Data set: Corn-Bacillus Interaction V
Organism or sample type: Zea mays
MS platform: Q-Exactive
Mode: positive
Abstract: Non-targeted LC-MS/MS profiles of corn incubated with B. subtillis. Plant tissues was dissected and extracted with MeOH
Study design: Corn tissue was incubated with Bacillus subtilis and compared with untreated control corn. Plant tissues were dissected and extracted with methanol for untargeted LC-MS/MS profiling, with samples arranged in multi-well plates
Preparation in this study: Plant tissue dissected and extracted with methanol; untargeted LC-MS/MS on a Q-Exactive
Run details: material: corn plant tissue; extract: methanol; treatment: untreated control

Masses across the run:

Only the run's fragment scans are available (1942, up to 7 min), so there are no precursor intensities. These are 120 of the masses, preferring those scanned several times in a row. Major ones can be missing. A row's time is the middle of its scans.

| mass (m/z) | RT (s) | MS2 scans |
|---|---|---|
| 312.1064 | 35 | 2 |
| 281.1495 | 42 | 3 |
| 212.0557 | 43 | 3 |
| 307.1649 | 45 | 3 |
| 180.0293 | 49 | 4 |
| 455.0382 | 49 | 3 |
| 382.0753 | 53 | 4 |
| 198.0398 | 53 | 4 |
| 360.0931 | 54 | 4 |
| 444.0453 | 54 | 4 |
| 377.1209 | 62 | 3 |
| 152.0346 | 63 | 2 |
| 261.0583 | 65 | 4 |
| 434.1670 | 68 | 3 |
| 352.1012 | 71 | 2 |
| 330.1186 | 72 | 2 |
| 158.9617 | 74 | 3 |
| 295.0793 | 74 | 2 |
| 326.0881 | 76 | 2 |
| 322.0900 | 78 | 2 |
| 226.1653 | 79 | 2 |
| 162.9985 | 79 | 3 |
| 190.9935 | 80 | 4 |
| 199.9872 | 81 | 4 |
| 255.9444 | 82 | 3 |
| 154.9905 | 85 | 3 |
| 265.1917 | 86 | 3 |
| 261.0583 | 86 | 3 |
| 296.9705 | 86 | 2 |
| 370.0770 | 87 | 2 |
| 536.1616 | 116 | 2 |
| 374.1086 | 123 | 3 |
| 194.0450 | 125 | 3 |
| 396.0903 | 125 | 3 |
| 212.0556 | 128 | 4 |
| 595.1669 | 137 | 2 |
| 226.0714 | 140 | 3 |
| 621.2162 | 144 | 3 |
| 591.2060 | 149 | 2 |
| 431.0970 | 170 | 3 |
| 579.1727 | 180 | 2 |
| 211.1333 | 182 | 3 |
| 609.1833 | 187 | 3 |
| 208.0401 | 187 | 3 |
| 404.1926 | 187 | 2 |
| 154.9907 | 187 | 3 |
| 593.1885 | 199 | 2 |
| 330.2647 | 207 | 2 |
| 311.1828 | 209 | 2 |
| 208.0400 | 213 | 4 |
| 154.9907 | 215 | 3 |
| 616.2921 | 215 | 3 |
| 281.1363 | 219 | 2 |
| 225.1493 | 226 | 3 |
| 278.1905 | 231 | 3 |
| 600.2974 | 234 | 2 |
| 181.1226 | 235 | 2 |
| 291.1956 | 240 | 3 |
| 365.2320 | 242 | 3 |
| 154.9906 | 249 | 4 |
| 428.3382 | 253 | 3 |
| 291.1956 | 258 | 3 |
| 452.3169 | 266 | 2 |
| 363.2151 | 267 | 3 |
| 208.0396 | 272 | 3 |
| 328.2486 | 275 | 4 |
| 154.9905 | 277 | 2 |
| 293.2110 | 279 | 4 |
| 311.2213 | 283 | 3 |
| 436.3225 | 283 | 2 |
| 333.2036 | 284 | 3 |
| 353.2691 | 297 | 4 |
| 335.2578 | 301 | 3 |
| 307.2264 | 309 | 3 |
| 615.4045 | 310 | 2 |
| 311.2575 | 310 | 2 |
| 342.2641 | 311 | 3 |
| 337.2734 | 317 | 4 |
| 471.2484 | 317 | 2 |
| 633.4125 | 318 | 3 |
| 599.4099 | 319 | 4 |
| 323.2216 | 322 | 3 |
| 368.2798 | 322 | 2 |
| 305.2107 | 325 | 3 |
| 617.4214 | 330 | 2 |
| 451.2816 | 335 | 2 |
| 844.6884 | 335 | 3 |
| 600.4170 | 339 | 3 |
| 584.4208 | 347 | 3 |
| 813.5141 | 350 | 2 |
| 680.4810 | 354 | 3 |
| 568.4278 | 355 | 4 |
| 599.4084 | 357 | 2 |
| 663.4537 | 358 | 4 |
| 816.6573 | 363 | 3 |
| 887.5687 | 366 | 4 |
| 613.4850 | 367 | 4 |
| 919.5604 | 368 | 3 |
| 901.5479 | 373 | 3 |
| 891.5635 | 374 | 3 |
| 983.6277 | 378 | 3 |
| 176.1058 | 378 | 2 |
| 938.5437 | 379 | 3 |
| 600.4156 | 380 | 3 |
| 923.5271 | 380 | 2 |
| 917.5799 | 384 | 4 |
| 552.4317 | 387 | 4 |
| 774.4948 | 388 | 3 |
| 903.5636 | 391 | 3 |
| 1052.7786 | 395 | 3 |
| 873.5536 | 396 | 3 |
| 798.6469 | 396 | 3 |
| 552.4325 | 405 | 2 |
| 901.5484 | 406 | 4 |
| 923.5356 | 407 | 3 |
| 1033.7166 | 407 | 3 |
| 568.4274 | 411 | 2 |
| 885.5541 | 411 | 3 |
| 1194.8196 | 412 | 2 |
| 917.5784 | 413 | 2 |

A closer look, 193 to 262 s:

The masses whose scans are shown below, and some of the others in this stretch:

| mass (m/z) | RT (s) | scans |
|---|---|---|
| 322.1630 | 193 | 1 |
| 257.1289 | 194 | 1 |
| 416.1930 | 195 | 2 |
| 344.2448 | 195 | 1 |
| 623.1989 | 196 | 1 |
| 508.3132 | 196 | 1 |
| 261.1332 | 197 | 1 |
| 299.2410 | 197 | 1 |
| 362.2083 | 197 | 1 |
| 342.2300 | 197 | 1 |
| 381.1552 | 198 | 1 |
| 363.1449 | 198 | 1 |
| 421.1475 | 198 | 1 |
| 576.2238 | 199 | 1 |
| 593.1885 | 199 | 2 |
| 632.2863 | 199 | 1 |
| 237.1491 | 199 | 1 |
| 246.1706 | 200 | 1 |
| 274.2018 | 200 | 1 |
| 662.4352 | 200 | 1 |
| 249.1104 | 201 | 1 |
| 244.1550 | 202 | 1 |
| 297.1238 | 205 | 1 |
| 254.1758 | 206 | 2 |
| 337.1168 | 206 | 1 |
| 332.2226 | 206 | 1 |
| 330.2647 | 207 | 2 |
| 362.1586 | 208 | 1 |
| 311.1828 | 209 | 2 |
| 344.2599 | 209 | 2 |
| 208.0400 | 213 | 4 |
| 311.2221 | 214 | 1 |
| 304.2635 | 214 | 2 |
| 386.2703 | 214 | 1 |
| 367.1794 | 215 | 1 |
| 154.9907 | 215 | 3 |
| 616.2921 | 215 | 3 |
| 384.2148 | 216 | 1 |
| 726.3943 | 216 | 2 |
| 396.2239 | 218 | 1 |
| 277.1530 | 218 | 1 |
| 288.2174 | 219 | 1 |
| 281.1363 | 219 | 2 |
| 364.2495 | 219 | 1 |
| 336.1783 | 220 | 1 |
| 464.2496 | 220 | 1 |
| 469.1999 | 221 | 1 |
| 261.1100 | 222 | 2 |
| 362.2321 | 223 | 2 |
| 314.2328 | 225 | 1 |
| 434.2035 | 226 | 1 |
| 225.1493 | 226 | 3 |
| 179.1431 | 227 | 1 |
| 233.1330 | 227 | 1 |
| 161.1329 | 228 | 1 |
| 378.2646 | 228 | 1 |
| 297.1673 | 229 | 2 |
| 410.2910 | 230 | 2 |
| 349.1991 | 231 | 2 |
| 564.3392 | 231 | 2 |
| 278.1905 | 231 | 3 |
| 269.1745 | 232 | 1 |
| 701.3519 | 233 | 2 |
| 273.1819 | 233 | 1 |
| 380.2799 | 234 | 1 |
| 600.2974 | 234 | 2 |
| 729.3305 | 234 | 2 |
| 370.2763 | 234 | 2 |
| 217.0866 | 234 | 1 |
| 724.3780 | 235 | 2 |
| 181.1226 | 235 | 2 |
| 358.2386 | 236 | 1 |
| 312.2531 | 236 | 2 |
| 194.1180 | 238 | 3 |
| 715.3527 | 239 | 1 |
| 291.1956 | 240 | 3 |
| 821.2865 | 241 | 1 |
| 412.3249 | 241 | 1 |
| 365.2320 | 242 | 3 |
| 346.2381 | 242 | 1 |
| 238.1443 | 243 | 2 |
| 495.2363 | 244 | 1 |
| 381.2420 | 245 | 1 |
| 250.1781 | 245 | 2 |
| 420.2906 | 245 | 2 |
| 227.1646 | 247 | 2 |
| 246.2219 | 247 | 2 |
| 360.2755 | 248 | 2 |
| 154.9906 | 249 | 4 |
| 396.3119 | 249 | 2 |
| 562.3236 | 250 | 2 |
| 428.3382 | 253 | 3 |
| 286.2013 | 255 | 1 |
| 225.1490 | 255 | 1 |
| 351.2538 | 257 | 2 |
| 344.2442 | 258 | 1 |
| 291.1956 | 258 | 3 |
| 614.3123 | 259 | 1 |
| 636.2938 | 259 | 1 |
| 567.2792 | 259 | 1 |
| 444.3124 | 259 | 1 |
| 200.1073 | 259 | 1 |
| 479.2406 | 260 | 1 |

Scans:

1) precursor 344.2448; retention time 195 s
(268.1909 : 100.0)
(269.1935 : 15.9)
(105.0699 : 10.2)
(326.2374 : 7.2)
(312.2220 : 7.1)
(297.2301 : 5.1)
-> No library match. Candidate ion formulas, none certain: C18H34NO5+ 0.77. The first would be C18H33NO5 as [M+H]+. If C18H34NO5+: fragments: 268.1909 C15H26NO3+, 105.0699 C8H9+.

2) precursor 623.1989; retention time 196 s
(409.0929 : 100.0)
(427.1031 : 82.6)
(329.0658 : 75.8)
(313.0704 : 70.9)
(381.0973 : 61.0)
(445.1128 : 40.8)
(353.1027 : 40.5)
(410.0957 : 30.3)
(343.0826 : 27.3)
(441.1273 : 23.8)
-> C29H35O15+; most likely C29H34O15 as [M+H]+. No structure assigned. Estimated probability 0.75.
Peak assignments:
  445.1128 C22H21O10+ (loss of C7H14O5)
  427.1031 C22H19O9+ (loss of C7H16O6)
  381.0973 C21H17O7+
  353.1027 C20H17O6+
  343.0826 C18H15O7+
  329.0658 C17H13O7+
  313.0704 C17H13O6+

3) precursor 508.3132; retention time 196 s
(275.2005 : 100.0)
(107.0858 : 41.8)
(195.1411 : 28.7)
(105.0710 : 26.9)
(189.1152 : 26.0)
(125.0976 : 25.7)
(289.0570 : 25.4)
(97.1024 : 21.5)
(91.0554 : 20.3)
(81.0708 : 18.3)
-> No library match. No formula scored well. Fragments with one fitting formula: 107.0858 C8H11+.

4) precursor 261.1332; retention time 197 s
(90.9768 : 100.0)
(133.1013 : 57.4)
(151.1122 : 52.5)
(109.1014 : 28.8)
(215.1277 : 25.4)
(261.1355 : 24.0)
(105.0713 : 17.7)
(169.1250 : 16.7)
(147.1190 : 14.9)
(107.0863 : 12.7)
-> Composition C12H21O6+; not identified further. This ion alone may not settle the call. Estimated probability 0.94.
Peak assignments:
  261.1355 C12H21O6+ precursor
  215.1277 C11H19O4+ (loss of CH2O2)
  151.1122 C10H15O+ (loss of C2H6O5)
  133.1013 C10H13+
  109.1014 C8H13+ (loss of C4H8O6)
  107.0863 C8H11+ (loss of C4H10O6)

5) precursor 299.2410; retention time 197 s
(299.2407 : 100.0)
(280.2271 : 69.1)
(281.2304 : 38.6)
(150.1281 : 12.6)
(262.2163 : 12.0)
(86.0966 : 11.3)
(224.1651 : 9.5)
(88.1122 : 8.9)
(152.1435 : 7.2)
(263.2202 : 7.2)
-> Best ion formula, uncertain: C17H32NO3+. What was isolated is the M+1 isotope of that ion. Estimated probability 0.67.

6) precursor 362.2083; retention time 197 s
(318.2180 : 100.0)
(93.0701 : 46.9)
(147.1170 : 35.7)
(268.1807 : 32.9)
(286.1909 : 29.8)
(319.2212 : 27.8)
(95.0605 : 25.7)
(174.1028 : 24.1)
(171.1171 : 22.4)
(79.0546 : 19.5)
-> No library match. Candidate ion formulas, none certain: C19H28N3O4+ 0.26. Mass differences fit CO2 to 318.2180. Fragments with one fitting formula: 171.1171 C13H15+, 147.1170 C11H15+, 95.0605 C5H7N2+, 93.0701 C7H9+, 79.0546 C6H7+.

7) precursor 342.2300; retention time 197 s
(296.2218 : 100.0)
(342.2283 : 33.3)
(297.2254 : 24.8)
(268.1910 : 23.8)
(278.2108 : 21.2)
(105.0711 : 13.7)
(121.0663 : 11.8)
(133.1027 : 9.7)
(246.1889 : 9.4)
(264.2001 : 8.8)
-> Best ion formula, uncertain: C18H32NO5+. Estimated probability 0.80.
Peak assignments:
  342.2283 C18H32NO5+ precursor
  296.2218 C17H30NO3+ (loss of CH2O2)
  278.2108 C17H28NO2+ (loss of CH2O2 + H2O)
  268.1910 C15H26NO3+ (loss of C3H6O2)

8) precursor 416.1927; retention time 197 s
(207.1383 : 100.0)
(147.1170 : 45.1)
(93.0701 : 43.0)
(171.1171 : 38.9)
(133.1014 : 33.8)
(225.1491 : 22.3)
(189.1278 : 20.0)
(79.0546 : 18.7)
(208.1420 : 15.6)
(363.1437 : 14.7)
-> C19H30NO9+; most likely C19H26O9 as [M+NH4]+. No structure assigned. This scan alone may not settle the call. Estimated probability 0.86.
Peak assignments:
  363.1437 C19H23O7+ (loss of 2 H2O + NH3)
  225.1491 C13H21O3+ (loss of C6H9NO6)
  207.1383 C13H19O2+
  189.1278 C13H17O+
  171.1171 C13H15+
  147.1170 C11H15+
  133.1014 C10H13+
  93.0701 C7H9+
  79.0546 C6H7+
Possible structures for C19H26O9 [M+NH4]+ (probability):
  0.13 CC(C)c1ccc(COC2OC(COC(=O)CC(=O)O)C(O)C(O)C2O)cc1 (in silico)
  0.87 other

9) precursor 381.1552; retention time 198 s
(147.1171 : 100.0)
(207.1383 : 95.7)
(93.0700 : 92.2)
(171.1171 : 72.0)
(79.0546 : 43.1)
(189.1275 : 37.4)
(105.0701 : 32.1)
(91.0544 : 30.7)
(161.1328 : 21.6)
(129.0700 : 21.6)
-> Elutes with scan 8, and the two masses fit one molecule, C19H26O9, as [M+NH4]+ there and [M+H-H2O]+ here. So this ion is probably C19H25O8+.
Peak assignments:
  207.1383 C13H19O2+ (loss of C6H6O6)
  189.1275 C13H17O+ (loss of C6H8O7)
  171.1171 C13H15+
  161.1328 C12H17+
  147.1171 C11H15+
  129.0700 C10H9+
  105.0701 C8H9+
  93.0700 C7H9+
  91.0544 C7H7+
  79.0546 C6H7+

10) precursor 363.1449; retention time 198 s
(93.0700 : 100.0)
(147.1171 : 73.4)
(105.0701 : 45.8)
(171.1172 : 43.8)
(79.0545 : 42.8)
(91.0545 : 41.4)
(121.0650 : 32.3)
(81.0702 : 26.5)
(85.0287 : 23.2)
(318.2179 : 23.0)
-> Comes out with scan 8, and the two masses fit one molecule, C19H26O9, as [M+NH4]+ there and [M+H-2H2O]+ here. The ion is then C19H23O7+.
Peak assignments:
  171.1172 C13H15+ (loss of C6H8O7)
  147.1171 C11H15+
  121.0650 C8H9O+
  105.0701 C8H9+
  93.0700 C7H9+
  91.0545 C7H7+
  85.0287 C4H5O2+
  81.0702 C6H9+
  79.0545 C6H7+

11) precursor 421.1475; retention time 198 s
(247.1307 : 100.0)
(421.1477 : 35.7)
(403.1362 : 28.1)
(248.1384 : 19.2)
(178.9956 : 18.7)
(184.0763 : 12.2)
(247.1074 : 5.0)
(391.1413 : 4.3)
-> Comes out with scan 8, and the two masses fit one molecule, C19H26O9, as [M+NH4]+ there and [M+Na]+ here. So this ion is probably C19H26NaO9+.
Peak assignments:
  421.1477 C19H26NaO9+ precursor
  403.1362 C19H24NaO8+ (loss of H2O)
  247.1307 C13H20NaO3+ (loss of C6H6O6)
  178.9956 C6H4NaO5+

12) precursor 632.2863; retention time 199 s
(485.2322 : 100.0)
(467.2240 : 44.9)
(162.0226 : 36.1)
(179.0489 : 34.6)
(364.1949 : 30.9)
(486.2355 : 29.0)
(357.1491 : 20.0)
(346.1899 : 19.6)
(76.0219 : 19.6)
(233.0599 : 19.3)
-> C28H46N3O11S+; most likely C28H45N3O11S as [M+H]+. No structure assigned. Estimated probability 0.79. Class: Carboxylic acids and derivatives. This scan alone may not settle the call.
Peak assignments:
  485.2322 C23H37N2O7S+ (loss of C5H9NO4)
  467.2240 C19H35N2O11+ (loss of C9H11NS)
  364.1949 C20H30NO3S+
  346.1899 C19H26N2O4+•
  162.0226 C5H8NO3S+
  76.0219 C2H6NS+

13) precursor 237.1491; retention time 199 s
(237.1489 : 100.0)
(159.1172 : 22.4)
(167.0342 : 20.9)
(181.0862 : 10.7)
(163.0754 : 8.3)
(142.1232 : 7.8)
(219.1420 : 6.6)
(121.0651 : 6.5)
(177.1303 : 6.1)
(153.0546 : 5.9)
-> Composition C14H21O3+; not identified further. This scan alone may not settle the call.

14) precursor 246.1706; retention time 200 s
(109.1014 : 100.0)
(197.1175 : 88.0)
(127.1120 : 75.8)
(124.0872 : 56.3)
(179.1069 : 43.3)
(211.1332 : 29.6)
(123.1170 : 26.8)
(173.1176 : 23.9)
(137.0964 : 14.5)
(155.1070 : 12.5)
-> C12H24NO4+; most likely C12H20O4 as [M+NH4]+. No structure assigned. Estimated probability 0.98.
Peak assignments:
  211.1332 C12H19O3+ (loss of H2O + NH3)
  197.1175 C11H17O3+
  179.1069 C11H15O2+
  173.1176 C9H17O3+ (loss of C3H7NO)
  155.1070 C9H15O2+ (loss of C3H9NO2)
  137.0964 C9H13O+
  127.1120 C8H15O+ (loss of C4H9NO3)
  123.1170 C9H15+ (loss of C3H9NO4)
  109.1014 C8H13+ (loss of C4H11NO4)

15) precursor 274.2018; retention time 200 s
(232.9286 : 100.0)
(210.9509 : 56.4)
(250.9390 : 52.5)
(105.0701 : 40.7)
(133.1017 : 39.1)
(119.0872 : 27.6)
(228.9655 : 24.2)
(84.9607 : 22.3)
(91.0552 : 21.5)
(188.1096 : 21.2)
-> Best ion formula, uncertain: C14H28NO4+. This scan alone may not settle the call. Some main peaks are unassigned, so the spectrum may be mixed.

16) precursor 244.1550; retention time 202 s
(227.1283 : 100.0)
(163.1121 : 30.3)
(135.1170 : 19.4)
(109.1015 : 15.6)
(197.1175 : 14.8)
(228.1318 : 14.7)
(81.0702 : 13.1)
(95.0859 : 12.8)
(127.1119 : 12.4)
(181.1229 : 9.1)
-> C12H22NO4+; most likely C12H18O4 as [M+NH4]+. No structure assigned. Estimated probability 0.95.
Peak assignments:
  227.1283 C12H19O4+ (loss of NH3)
  197.1175 C11H17O3+ (loss of CH5NO)
  181.1229 C11H17O2+ (loss of CH5NO2)
  163.1121 C11H15O+
  135.1170 C10H15+ (loss of C2H7NO4)
  127.1119 C8H15O+ (loss of C4H7NO3)
  109.1015 C8H13+ (loss of C4H9NO4)
  95.0859 C7H11+ (loss of C5H11NO4)
  81.0702 C6H9+ (loss of C6H13NO4)

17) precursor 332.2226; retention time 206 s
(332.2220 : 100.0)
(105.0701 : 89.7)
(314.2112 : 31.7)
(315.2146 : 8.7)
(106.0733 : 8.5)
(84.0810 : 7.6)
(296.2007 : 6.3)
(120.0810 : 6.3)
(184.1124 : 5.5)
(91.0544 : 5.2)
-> Composition C20H30NO3+; not identified further. Estimated probability 0.99.
Peak assignments:
  332.2220 C20H30NO3+ precursor
  314.2112 C20H28NO2+ (loss of H2O)
  296.2007 C20H26NO+ (loss of 2 H2O)
  184.1124 C13H14N+ (loss of C7H16O3)
  120.0810 C8H10N+
  105.0701 C8H9+
  91.0544 C7H7+
  84.0810 C5H10N+

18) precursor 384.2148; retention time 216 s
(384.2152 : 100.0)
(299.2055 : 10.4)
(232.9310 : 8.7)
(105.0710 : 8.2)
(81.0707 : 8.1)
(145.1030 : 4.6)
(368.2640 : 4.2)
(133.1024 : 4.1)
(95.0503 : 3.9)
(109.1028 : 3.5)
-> Best ion formula, uncertain: C21H31NNaO4+. This ion alone may not settle the call.

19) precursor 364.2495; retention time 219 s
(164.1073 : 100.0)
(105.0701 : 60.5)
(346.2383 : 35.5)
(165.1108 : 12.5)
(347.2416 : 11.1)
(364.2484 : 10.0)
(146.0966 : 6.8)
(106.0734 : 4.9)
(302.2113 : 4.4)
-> Best ion formula, uncertain: C21H34NO4+. Estimated probability 0.65.
Peak assignments:
  364.2484 C21H34NO4+ precursor
  346.2383 C21H32NO3+ (loss of H2O)
  302.2113 C19H28NO2+ (loss of C2H6O2)
  164.1073 C10H14NO+
  146.0966 C10H12N+
  105.0701 C8H9+

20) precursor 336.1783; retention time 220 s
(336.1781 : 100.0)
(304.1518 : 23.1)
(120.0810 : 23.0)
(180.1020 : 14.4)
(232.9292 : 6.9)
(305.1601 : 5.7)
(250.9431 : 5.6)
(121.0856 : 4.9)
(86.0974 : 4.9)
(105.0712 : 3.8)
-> Composition C16H27NNaO5+; not identified further. This ion alone may not settle the call. Estimated probability 0.90.
Peak assignments:
  336.1781 C16H27NNaO5+ precursor
  305.1601 C15H24NNaO4+•
  304.1518 C15H23NNaO4+ (loss of CH4O)
  180.1020 C10H14NO2+ (loss of C6H13NaO3)
  120.0810 C8H10N+
  86.0974 C5H12N+

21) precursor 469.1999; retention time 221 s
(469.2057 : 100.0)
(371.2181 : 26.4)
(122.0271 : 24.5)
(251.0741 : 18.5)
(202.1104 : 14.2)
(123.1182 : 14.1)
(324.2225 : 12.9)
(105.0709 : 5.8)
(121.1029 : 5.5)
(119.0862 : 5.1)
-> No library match. No formula scored well. Fragments with one fitting formula: 119.0862 C9H11+.

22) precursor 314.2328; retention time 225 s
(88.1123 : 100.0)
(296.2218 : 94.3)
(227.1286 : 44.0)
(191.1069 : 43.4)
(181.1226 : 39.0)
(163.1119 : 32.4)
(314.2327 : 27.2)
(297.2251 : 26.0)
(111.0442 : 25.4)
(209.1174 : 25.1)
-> Best ion formula, uncertain: C17H32NO4+. Estimated probability 0.81.
Peak assignments:
  314.2327 C17H32NO4+ precursor
  296.2218 C17H30NO3+ (loss of H2O)
  227.1286 C12H19O4+ (loss of C5H13N)
  181.1226 C11H17O2+ (loss of C6H15NO2)
  163.1119 C11H15O+
  111.0442 C6H7O2+
  88.1123 C5H14N+

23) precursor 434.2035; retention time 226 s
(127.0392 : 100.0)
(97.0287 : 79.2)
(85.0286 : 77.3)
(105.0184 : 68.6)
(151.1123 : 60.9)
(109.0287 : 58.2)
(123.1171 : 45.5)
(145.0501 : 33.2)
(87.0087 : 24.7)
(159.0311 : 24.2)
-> Composition C19H32NO10+; not identified further. Estimated probability 1.00.
Peak assignments:
  159.0311 C9H5NO2+•
  151.1123 C10H15O+
  145.0501 C6H9O4+
  127.0392 C6H7O3+
  123.1171 C9H15+
  109.0287 C6H5O2+
  105.0184 C3H5O4+
  97.0287 C5H5O2+
  87.0087 C3H3O3+
  85.0286 C4H5O2+

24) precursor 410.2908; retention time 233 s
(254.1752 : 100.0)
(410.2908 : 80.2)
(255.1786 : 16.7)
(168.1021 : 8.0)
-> Best ion formula, uncertain: C23H40NO5+. This scan alone may not settle the call. Estimated probability 0.80.
Peak assignments:
  410.2908 C23H40NO5+ precursor
  254.1752 C14H24NO3+ (loss of C9H16O2)
  168.1021 C9H14NO2+

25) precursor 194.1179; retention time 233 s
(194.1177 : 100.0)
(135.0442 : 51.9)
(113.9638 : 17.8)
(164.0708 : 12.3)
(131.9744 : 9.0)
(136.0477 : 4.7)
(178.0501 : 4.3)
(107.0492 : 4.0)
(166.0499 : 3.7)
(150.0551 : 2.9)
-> C11H16NO2+; most likely C11H15NO2 as [M+H]+. No structure assigned. Estimated probability 0.72.
Peak assignments:
  194.1177 C11H16NO2+ precursor
  164.0708 C9H10NO2+ (loss of C2H6)
  150.0551 C8H8NO2+ (loss of C3H8)
  135.0442 C8H7O2+ (loss of C3H9N)
  107.0492 C7H7O+ (loss of C4H9NO)

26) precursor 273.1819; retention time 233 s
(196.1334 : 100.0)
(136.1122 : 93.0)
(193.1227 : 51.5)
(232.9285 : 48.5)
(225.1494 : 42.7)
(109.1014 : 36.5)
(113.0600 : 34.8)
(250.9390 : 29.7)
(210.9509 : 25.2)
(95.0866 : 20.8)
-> C13H25N2O4+; most likely C13H21NO4 as [M+NH4]+. No structure assigned. Estimated probability 0.77.
Peak assignments:
  196.1334 C11H18NO2+ (loss of C2H7NO2)
  193.1227 C12H17O2+
  136.1122 C9H14N+ (loss of C4H11NO4)
  113.0600 C6H9O2+ (loss of C7H16N2O2)
  109.1014 C8H13+ (loss of C5H12N2O4)
  95.0866 C7H11+ (loss of C6H14N2O4)

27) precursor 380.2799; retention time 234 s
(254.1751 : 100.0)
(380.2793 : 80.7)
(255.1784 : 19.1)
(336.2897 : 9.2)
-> Best ion formula, uncertain: C22H38NO4+. Estimated probability 0.63.
Peak assignments:
  380.2793 C22H38NO4+ precursor
  336.2897 C21H38NO2+ (loss of CO2)
  254.1751 C14H24NO3+ (loss of C8H14O)

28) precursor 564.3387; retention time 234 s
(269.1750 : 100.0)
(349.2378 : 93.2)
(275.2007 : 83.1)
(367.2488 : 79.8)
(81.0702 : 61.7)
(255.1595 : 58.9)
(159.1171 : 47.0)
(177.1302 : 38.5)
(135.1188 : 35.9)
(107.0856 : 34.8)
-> C27H50NO11+; most likely C27H46O11 as [M+NH4]+. No structure assigned. This scan alone may not settle the call. Estimated probability 0.74.
Peak assignments:
  367.2488 C21H35O5+ (loss of C6H15NO6)
  275.2007 C18H27O2+
  269.1750 C15H25O4+
  255.1595 C14H23O4+
  159.1171 C12H15+
  107.0856 C8H11+
  81.0702 C6H9+

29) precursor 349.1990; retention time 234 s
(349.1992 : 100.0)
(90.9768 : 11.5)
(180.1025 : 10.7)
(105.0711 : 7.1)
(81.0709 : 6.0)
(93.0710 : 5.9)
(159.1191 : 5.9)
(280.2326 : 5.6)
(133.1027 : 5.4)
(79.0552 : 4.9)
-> Best ion formula, uncertain: C18H30NaO5+. This ion alone may not settle the call.

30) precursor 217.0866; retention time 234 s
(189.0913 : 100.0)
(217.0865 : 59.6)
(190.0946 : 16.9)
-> Best ion formula, uncertain: C13H13O3+. Estimated probability 0.63.
Peak assignments:
  217.0865 C13H13O3+ precursor
  189.0913 C12H13O2+ (loss of CO)

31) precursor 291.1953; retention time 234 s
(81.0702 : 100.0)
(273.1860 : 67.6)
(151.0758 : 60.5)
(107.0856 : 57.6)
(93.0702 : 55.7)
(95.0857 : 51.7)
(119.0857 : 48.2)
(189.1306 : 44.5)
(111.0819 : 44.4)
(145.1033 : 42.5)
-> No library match. Candidate ion formulas, none certain: C18H27O3+ 0.82. If C18H27O3+: peaks explained: 273.1860 C18H25O2+, 151.0758 C9H11O2+, 119.0857 C9H11+, 107.0856 C8H11+, 95.0857 C7H11+, 93.0702 C7H9+, 81.0702 C6H9+.

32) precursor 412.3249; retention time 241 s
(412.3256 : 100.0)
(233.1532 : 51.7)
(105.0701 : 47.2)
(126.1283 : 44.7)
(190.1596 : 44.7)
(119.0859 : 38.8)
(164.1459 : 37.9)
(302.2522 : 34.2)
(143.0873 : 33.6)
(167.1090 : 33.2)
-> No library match. Candidate ion formulas, none certain: C24H46NO2S+ 0.15. Fragments with one fitting formula: 126.1283 C8H16N+, 119.0859 C9H11+, 105.0701 C8H9+.

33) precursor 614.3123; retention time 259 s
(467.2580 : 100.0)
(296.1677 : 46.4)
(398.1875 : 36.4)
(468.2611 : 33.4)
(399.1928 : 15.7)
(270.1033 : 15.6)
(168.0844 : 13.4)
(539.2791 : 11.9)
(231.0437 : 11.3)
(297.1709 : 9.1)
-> C29H48N3O9S+; most likely C29H47N3O9S as [M+H]+. No structure assigned. Estimated probability 0.81. Class: Carboxylic acids and derivatives. This ion alone may not settle the call.
Peak assignments:
  539.2791 C27H43N2O7S+ (loss of C2H5NO2)
  467.2580 C24H39N2O5S+ (loss of C5H9NO4)
  398.1875 C19H30N2O5S+•
  296.1677 C16H26NO2S+
  270.1033 C18H12N3+
  168.0844 C9H14NS+

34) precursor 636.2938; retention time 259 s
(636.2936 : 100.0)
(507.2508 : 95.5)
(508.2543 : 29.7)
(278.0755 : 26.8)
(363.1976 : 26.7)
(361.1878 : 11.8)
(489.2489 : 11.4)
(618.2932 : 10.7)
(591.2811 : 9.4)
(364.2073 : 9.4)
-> Appears at about the same time as scan 33, and the two masses fit one molecule, C29H47N3O9S, as [M+H]+ there and [M+Na]+ here. That would make the ion C29H47N3NaO9S+.
Peak assignments:
  636.2936 C29H47N3NaO9S+ precursor
  507.2508 C24H40N2NaO6S+ (loss of C5H7NO3)

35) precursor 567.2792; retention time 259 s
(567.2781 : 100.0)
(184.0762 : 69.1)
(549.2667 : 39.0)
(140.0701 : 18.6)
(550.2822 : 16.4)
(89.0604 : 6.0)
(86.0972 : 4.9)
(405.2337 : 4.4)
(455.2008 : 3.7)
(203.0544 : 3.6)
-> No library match. Candidate ion formulas, none certain: C28H40N4NaO7+ 0.11. Mass differences fit H2O to 549.2667. Fragments with one fitting formula: 89.0604 C4H9O2+, 86.0972 C5H12N+.

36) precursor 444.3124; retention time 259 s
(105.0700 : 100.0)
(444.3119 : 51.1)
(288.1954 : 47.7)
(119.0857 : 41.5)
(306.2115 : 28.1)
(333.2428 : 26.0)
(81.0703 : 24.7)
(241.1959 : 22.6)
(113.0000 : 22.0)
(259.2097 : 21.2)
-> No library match. No formula scored well. Fragments with one fitting formula: 119.0857 C9H11+, 105.0700 C8H9+, 81.0703 C6H9+.

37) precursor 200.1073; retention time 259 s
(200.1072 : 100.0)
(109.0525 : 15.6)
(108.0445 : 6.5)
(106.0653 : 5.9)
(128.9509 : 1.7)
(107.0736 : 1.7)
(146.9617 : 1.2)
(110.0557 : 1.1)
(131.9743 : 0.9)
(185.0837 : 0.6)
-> C13H14NO+; most likely C13H13NO as [M+H]+. No structure assigned. Estimated probability 1.00. Class: Benzene and substituted derivatives.
Peak assignments:
  200.1072 C13H14NO+ precursor
  109.0525 C6H7NO+•
  108.0445 C6H6NO+ (loss of C7H8)
  107.0736 C7H9N+•
  106.0653 C7H8N+ (loss of C6H6O)
Possible structures for C13H13NO [M+H]+ (probability):
  0.16 p-(p-Toluidino)phenol, Cc1ccc(Nc2ccc(O)cc2)cc1
  0.03 4-(2-methylanilino)phenol, Cc1ccccc1Nc1ccc(O)cc1
  0.81 other

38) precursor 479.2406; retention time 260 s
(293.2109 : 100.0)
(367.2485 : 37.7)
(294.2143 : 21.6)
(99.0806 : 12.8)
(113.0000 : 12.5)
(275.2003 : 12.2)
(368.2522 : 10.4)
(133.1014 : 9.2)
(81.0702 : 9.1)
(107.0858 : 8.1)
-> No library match. No formula scored well. Fragments with one fitting formula: 133.1014 C10H13+, 107.0858 C8H11+, 99.0806 C6H11O+, 81.0702 C6H9+.

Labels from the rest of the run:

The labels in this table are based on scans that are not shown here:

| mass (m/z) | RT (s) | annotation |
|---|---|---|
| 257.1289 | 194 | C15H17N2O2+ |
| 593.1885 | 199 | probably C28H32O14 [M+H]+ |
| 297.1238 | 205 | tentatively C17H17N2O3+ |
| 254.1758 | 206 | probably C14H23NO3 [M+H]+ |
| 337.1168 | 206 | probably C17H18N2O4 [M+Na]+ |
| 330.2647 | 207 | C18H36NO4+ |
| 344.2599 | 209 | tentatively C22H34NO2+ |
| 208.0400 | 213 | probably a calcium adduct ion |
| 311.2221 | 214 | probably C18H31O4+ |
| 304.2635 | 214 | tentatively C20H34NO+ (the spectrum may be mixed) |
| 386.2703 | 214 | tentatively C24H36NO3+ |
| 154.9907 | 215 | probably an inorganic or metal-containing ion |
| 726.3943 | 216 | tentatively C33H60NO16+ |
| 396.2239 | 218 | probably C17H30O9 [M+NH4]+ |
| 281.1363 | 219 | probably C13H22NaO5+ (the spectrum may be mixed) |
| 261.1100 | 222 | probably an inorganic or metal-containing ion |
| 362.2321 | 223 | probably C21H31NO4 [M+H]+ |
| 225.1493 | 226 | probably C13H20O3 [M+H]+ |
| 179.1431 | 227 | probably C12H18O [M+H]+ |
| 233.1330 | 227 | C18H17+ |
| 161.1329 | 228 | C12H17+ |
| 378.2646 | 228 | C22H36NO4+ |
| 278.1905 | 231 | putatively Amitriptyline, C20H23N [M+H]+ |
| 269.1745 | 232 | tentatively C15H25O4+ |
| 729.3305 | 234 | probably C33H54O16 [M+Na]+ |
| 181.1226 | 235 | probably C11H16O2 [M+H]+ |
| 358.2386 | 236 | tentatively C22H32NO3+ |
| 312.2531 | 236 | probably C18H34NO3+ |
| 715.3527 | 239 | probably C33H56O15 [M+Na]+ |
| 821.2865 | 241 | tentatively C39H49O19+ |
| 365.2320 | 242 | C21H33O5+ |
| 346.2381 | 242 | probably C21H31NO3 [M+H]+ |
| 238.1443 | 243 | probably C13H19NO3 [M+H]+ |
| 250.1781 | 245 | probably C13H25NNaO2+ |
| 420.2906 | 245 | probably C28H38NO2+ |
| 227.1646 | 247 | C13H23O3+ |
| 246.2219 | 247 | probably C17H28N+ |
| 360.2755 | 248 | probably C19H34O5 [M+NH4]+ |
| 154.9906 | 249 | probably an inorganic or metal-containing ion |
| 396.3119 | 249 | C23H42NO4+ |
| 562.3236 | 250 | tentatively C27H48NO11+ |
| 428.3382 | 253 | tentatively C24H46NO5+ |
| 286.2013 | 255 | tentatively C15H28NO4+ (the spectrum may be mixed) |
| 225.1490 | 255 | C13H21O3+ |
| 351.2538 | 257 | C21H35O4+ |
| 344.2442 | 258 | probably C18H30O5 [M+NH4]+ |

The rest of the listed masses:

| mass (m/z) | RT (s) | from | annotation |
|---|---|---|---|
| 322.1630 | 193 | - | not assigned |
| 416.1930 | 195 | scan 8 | probably C19H26O9 [M+NH4]+ |
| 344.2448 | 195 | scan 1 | not assigned |
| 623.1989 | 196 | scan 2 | probably C29H34O15 [M+H]+ |
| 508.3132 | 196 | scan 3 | not assigned |
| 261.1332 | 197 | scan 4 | probably C12H21O6+ |
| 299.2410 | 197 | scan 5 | perhaps an isotope peak of C17H32NO3+ |
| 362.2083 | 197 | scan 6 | not assigned |
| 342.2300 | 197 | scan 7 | tentatively C18H32NO5+ |
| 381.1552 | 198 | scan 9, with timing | probably [M+H-H2O]+ of the molecule that gives 416.1930 (C19H26O9) |
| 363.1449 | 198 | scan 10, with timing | probably [M+H-2H2O]+ of the molecule that gives 416.1930 (C19H26O9) |
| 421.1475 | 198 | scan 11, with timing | probably [M+Na]+ of the molecule that gives 416.1930 (C19H26O9) |
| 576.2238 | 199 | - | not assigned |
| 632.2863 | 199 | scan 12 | probably C28H45N3O11S [M+H]+ |
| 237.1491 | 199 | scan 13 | probably C14H21O3+ |
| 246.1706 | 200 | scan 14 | probably C12H20O4 [M+NH4]+ |
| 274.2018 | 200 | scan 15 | tentatively C14H28NO4+ (the spectrum may be mixed) |
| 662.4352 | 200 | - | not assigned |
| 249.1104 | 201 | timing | probably [M+Na]+ of the molecule that gives 244.1550 (C12H18O4) |
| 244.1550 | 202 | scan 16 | probably C12H18O4 [M+NH4]+ |
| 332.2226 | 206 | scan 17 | C20H30NO3+ |
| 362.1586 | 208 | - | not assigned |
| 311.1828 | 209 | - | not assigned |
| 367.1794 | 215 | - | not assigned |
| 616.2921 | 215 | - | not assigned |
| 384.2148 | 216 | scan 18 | tentatively C21H31NNaO4+ |
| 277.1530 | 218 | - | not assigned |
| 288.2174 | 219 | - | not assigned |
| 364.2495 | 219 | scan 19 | tentatively C21H34NO4+ |
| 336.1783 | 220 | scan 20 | probably C16H27NNaO5+ |
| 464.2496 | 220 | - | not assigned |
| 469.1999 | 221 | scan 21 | not assigned |
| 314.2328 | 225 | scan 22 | tentatively C17H32NO4+ |
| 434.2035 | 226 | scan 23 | C19H32NO10+ |
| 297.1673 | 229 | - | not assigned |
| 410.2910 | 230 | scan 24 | tentatively C23H40NO5+ |
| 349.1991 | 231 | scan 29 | tentatively C18H30NaO5+ |
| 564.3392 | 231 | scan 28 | probably C27H46O11 [M+NH4]+ |
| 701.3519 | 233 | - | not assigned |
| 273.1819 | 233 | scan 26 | probably C13H21NO4 [M+NH4]+ |
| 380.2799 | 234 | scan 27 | tentatively C22H38NO4+ |
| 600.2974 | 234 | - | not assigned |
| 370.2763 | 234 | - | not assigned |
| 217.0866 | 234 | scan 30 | tentatively C13H13O3+ |
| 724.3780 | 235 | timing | probably [M+NH4]+ of the molecule that gives 729.3305 (C33H54O16) |
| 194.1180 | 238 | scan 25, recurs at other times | probably C11H15NO2 [M+H]+ (perhaps background, or a peak's tail) |
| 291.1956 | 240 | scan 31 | not assigned |
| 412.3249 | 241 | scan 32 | not assigned |
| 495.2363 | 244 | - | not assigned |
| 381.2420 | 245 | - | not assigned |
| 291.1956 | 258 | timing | probably [M+H-2H2O]+ of the molecule that gives 344.2442 (C18H30O5) |
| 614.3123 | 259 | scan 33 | probably C29H47N3O9S [M+H]+ |
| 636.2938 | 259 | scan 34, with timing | probably [M+Na]+ of the molecule that gives 614.3123 (C29H47N3O9S) |
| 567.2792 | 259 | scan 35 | not assigned |
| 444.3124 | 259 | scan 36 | not assigned |
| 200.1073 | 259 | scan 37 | probably C13H13NO [M+H]+ |
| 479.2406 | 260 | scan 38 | not assigned |

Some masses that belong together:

- At 195 s, 4 masses probably come from one molecule, C19H26O9: 416.1930 [M+NH4]+, 421.1475 [M+Na]+, 381.1552 [M+H-H2O]+ and 363.1449 [M+H-2H2O]+.
- At 202 s, 2 masses probably come from one molecule, C12H18O4: 244.1550 [M+NH4]+ and 249.1104 [M+Na]+.
- At 234 s, 2 masses probably come from one molecule, C33H54O16: 729.3305 [M+Na]+ and 724.3780 [M+NH4]+.
- At 258 s, 2 masses probably come from one molecule, C18H30O5: 344.2442 [M+NH4]+ and 291.1956 [M+H-2H2O]+.
- At 259 s, 2 masses probably come from one molecule, C29H47N3O9S: 614.3123 [M+H]+ and 636.2938 [M+Na]+.